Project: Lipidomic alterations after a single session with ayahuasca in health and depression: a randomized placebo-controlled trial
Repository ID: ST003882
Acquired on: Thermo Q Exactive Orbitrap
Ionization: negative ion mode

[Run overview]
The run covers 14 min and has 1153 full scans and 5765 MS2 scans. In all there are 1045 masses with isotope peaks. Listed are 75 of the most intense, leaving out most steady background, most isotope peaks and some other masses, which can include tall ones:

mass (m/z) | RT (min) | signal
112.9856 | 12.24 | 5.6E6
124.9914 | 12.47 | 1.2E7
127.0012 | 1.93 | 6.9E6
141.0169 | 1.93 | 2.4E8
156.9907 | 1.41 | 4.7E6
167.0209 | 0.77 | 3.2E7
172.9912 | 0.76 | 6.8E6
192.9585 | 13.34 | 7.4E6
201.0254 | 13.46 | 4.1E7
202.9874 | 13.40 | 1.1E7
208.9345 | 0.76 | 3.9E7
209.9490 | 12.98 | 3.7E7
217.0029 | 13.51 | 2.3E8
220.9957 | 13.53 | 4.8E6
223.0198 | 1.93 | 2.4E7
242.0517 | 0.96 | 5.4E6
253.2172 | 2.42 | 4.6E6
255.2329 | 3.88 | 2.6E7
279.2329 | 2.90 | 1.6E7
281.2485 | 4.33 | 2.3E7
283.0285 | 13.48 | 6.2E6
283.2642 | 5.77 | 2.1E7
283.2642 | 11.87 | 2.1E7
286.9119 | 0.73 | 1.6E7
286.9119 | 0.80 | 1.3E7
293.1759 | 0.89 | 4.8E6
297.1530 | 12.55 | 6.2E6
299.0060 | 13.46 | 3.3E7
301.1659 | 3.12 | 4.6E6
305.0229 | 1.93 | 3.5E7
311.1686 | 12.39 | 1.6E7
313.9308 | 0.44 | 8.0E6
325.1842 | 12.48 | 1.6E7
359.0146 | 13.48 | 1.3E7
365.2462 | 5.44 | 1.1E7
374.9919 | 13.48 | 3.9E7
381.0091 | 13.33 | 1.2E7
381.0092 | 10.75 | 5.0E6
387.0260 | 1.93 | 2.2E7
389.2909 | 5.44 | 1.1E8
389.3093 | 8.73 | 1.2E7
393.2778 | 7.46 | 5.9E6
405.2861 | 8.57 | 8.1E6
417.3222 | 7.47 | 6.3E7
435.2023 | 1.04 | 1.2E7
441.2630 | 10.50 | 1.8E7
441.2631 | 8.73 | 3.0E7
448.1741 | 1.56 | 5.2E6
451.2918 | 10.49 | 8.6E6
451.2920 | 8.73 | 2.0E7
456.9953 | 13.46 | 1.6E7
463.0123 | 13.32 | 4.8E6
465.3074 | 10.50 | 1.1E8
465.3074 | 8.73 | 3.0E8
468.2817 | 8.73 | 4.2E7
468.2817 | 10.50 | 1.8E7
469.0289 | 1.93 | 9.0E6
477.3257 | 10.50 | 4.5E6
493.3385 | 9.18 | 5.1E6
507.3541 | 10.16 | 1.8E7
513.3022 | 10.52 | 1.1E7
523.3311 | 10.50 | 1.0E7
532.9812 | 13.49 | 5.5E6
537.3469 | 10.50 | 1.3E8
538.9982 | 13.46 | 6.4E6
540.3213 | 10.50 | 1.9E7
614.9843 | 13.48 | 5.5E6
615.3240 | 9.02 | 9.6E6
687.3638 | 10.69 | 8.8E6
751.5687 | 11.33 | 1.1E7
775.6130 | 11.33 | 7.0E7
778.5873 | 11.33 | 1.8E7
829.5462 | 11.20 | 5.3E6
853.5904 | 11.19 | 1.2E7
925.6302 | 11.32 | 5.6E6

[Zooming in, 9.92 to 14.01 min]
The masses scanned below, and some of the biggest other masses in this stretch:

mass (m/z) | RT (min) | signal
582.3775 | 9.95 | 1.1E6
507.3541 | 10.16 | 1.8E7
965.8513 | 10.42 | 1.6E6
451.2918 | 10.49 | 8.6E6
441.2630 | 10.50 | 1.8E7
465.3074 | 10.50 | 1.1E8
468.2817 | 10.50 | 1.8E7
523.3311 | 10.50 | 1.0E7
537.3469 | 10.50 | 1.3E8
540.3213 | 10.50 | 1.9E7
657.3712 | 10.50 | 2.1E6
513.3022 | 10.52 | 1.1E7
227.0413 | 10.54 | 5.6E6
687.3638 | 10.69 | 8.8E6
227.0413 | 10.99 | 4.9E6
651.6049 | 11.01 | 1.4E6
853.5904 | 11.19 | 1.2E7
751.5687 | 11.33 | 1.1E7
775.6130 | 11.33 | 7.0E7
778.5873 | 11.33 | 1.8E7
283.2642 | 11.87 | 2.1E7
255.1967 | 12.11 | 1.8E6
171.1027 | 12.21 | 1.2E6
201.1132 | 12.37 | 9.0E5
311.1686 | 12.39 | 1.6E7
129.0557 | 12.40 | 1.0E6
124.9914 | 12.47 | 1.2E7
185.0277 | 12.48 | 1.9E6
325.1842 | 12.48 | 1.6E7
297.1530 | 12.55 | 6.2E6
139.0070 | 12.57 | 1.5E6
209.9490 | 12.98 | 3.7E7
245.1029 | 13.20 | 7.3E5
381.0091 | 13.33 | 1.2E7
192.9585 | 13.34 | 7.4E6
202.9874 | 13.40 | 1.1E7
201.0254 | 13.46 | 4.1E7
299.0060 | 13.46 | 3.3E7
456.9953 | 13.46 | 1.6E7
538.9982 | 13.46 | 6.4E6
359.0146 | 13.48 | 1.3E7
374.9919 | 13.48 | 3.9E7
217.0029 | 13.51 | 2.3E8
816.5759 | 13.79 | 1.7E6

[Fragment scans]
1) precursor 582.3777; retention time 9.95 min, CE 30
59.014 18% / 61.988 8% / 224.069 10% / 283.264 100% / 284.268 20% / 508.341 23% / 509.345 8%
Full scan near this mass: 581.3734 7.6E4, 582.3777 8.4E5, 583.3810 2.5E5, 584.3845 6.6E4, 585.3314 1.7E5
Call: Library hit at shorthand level: LPC 18:0 | C26H54NO7P | [M+CH3COO]-.
Peak formulas, by exact mass: 508.341: C25H51NO7P- (loss of C3H6O2); 283.264: C18H35O2-; 224.069: C7H15NO5P-

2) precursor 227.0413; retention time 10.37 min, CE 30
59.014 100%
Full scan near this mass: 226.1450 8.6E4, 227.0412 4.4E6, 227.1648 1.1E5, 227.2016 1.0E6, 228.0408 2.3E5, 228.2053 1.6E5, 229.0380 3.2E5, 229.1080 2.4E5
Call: Candidate ion formulas, none certain: C6H11O9-, score 0.37; C7H15O4S2-, score 0.29. By mass alone: 59.014 C2H3O2-.

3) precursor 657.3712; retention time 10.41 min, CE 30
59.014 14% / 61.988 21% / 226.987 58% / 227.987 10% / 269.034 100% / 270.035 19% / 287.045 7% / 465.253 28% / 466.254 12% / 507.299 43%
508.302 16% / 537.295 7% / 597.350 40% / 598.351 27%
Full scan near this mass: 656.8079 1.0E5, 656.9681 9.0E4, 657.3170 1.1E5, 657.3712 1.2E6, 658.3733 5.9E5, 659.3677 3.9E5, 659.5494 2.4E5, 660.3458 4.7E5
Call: Losses from the precursor: C2H4O2 to 597.350. By mass alone: 59.014 C2H3O2-.

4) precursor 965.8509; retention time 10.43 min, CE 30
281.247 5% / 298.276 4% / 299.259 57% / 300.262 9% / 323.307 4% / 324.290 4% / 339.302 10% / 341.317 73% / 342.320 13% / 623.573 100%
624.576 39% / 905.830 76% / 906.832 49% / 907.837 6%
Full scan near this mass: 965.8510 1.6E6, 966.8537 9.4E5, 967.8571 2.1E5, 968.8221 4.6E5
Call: Ion formula probably C58H113N2O8-. Confidence 0.51.
Peak formulas, by exact mass: 905.830: C56H109N2O6- (loss of C2H4O2); 623.573: C38H75N2O4-; 341.317: C20H41N2O2-; 339.302: C20H39N2O2-; 324.290: C20H38NO2-; 323.307: C20H39N2O-; 299.259: C18H35O3-; 298.276: C18H36NO2-
Structure candidates for C56H110N2O6 [M+CH3COO]-, most likely first: CCCCCCC(O)CCCCCCCCCCC(=O)NCCN(C(=O)CCCCCCCCCCC(O)CCCCCC)C(=O)CCCCCCCCCCC(O)CCCCCC (in silico), p=13%; something else, p=87%

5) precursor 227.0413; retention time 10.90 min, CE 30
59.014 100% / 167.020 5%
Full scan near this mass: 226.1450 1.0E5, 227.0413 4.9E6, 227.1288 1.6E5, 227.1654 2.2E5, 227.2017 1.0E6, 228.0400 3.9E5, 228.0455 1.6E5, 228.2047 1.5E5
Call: Level 4: C6H12O9 | [M-H]-.
Peak formulas, by exact mass: 167.020: C4H7O7- (loss of C2H4O2); 59.014: C2H3O2-

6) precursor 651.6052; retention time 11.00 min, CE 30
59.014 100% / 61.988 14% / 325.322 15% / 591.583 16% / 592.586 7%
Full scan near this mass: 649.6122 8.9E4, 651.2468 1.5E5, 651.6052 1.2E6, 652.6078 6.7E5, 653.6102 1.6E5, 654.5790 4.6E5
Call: Composition C40H79N2O4-; not identified further. Confidence 0.93.
Peak formulas, by exact mass: 591.583: C38H75N2O2- (loss of C2H4O2); 325.322: C20H41N2O-; 59.014: C2H3O2-

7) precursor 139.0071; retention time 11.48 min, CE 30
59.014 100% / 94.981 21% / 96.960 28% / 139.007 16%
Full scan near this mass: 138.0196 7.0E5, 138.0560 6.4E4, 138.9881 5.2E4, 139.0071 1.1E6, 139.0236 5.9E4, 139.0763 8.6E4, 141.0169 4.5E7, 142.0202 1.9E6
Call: Ion C3H7O4S-, likely [M-H]- of C3H8O4S; structure open. Confidence 0.90.
Peak formulas, by exact mass: 139.007: C3H7O4S- precursor; 96.960: HO4S- (loss of C3H6); 94.981: CH3O3S- (loss of C2H4O); 59.014: C2H3O2- (loss of CH4O2S)

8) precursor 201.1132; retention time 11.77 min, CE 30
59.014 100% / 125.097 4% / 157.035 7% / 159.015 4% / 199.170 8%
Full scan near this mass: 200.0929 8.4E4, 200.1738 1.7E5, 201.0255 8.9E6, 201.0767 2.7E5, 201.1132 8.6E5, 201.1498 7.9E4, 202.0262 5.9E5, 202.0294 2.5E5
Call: Composition C10H17O4-; not identified further. Confidence 1.00.
Peak formulas, by exact mass: 125.097: C8H13O- (loss of C2H4O3); 59.014: C2H3O2-

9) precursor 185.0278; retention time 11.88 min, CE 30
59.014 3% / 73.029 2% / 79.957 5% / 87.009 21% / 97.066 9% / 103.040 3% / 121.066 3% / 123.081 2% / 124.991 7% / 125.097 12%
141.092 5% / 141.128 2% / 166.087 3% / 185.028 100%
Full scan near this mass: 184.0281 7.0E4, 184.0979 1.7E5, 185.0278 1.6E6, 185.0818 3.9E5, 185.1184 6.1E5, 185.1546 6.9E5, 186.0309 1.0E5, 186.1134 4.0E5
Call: Ion C8H9O3S-, likely [M-H]- of C8H10O3S; structure open. Confidence 0.96.
Peak formulas, by exact mass: 185.028: C8H9O3S- precursor; 121.066: C8H9O- (loss of O2S); 103.040: C4H7O3- (loss of C4H2S); 97.066: C6H9O- (loss of C2O2S); 87.009: C3H3O3- (loss of C5H6S); 73.029: C3H5O2-; 59.014: C2H3O2-
Structure candidates for C8H10O3S [M-H]-, most likely first: 4-ethylphenylsulfonic acid, CCc1ccc(S(=O)(=O)O)cc1, p=10%; 2,4-Dimethylbenzenesulfonic acid, Cc1ccc(S(=O)(=O)O)c(C)c1, p=4%; something else, p=86%

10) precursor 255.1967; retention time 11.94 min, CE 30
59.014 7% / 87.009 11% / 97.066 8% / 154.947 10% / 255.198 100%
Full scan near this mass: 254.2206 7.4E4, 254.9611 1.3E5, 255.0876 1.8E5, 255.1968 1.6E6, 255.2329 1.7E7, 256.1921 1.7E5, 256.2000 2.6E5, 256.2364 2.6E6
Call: Composition C15H27O3-; not identified further. Confidence 0.97.
Peak formulas, by exact mass: 255.198: C15H27O3- precursor; 97.066: C6H9O-; 87.009: C3H3O3-; 59.014: C2H3O2-

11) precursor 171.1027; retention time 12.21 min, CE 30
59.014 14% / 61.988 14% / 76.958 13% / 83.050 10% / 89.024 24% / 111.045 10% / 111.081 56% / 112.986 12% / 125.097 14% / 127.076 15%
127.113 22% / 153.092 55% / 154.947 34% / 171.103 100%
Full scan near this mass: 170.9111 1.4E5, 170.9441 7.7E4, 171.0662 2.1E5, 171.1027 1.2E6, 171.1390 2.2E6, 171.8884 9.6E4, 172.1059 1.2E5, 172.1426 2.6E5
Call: Composition C9H15O3-; not identified further. Confidence 0.92.
Peak formulas, by exact mass: 171.103: C9H15O3- precursor; 153.092: C9H13O2- (loss of H2O); 127.113: C8H15O- (loss of CO2); 127.076: C7H11O2- (loss of C2H4O); 125.097: C8H13O- (loss of CH2O2); 111.081: C7H11O- (loss of C2H4O2); 111.045: C6H7O2- (loss of C3H8O); 89.024: C3H5O3- (loss of C6H10); 83.050: C5H7O- (loss of C4H8O2); 59.014: C2H3O2-

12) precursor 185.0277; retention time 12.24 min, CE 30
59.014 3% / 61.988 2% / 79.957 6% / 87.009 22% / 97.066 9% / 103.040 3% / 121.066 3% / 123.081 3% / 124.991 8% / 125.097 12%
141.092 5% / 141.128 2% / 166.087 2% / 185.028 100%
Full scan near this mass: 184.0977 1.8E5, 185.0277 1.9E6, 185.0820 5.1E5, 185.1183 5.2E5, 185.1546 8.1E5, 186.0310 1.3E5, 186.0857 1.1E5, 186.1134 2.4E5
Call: Ion C8H9O3S-, likely [M-H]- of C8H10O3S; structure open. Confidence 0.96.
Peak formulas, by exact mass: 185.028: C8H9O3S- precursor; 121.066: C8H9O- (loss of O2S); 103.040: C4H7O3- (loss of C4H2S); 97.066: C6H9O- (loss of C2O2S); 87.009: C3H3O3- (loss of C5H6S); 59.014: C2H3O2-
Structure candidates for C8H10O3S [M-H]-, most likely first: 4-ethylphenylsulfonic acid, CCc1ccc(S(=O)(=O)O)cc1, p=10%; 2,4-Dimethylbenzenesulfonic acid, Cc1ccc(S(=O)(=O)O)c(C)c1, p=4%; something else, p=86%

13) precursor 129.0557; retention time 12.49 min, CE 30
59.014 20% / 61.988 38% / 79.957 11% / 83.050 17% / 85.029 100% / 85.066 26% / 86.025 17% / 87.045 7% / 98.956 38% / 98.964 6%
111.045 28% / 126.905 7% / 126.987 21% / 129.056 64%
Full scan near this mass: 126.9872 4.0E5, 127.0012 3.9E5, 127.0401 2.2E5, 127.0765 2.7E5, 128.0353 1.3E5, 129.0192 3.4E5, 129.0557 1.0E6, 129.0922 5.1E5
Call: Composition C6H9O3-; not identified further. Confidence 0.99.
Peak formulas, by exact mass: 129.056: C6H9O3- precursor; 111.045: C6H7O2- (loss of H2O); 87.045: C4H7O2- (loss of C2H2O); 85.066: C5H9O- (loss of CO2); 85.029: C4H5O2- (loss of C2H4O); 83.050: C5H7O- (loss of CH2O2); 59.014: C2H3O2- (loss of C4H6O)

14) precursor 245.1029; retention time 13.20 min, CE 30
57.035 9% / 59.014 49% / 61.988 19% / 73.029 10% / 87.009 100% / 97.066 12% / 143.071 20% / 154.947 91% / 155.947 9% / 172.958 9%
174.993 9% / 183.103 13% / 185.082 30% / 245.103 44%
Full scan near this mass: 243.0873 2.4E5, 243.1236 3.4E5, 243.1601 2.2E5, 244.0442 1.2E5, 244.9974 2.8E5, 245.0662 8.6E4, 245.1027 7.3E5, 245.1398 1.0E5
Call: Composition C11H17O6-; not identified further. Confidence 0.90.
Peak formulas, by exact mass: 245.103: C11H17O6- precursor; 185.082: C9H13O4- (loss of C2H4O2); 183.103: C10H15O3- (loss of CH2O3); 143.071: C7H11O3-; 97.066: C6H9O-; 87.009: C3H3O3-; 73.029: C3H5O2-; 59.014: C2H3O2-; 57.035: C3H5O-

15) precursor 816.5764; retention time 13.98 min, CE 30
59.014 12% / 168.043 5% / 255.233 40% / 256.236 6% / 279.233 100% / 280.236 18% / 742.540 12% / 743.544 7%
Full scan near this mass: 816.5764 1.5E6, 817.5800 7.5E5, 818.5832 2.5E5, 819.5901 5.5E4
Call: The fragments point to phosphatidylcholine: PC 16:0_18:2, C42H80NO8P, [M+CH3COO]-. Chain lengths come from the fragments; sn-positions and double-bond positions are open.
Peak formulas, by exact mass: 742.540: C41H77NO8P- (loss of C3H6O2); 279.233: C18H31O2-; 255.233: C16H31O2-; 168.043: C4H11NO4P-; 59.014: C2H3O2-

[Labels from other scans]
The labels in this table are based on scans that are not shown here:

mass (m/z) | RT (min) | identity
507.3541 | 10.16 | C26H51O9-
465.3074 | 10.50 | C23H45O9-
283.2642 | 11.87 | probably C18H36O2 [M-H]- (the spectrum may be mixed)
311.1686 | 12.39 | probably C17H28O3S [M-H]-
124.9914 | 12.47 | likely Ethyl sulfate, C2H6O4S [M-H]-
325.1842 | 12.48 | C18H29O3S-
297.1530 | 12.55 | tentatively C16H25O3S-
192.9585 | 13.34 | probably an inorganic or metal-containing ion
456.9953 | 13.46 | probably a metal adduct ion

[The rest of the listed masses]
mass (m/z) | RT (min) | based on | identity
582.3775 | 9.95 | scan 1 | putatively LPC 18:0, C26H54NO7P [M+CH3COO]-
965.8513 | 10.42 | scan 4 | tentatively C58H113N2O8-
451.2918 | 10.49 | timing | probably [M+HCOO]- of the molecule that gives 465.3074 (C21H42O7)
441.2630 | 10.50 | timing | probably [M+Cl]- of the molecule that gives 465.3074 (C21H42O7)
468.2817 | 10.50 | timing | probably [M+NO3]- of the molecule that gives 465.3074 (C21H42O7)
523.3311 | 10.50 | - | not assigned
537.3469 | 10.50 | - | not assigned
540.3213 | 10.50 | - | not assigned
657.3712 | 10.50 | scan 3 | not assigned
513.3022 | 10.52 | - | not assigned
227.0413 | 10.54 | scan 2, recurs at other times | not assigned (perhaps background, or a peak's tail)
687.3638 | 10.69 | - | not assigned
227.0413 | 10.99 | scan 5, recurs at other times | probably C6H12O9 [M-H]- (perhaps background, or a peak's tail)
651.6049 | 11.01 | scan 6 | C40H79N2O4-
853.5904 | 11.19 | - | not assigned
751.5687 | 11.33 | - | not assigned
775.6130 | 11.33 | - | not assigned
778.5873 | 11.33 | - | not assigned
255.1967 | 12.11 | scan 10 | C15H27O3-
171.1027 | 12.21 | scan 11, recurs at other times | C9H15O3- (perhaps background, or a peak's tail)
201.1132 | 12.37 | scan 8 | C10H17O4-
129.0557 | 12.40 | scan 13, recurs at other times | C6H9O3- (perhaps background, or a peak's tail)
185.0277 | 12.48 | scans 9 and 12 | probably C8H10O3S [M-H]-
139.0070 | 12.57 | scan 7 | probably C3H8O4S [M-H]-
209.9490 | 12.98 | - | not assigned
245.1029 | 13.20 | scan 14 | C11H17O6-
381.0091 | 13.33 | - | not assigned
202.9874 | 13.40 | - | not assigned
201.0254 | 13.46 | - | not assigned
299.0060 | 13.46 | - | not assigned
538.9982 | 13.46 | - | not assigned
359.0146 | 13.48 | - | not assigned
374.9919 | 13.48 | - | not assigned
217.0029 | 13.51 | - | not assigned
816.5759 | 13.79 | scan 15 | PC 16:0_18:2, C42H80NO8P [M+CH3COO]-

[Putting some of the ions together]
- At 10.50 min, 4 masses probably come from one molecule, C21H42O7: 465.3074 [M+CH3COO]-, 451.2918 [M+HCOO]-, 441.2630 [M+Cl]- and 468.2817 [M+NO3]-.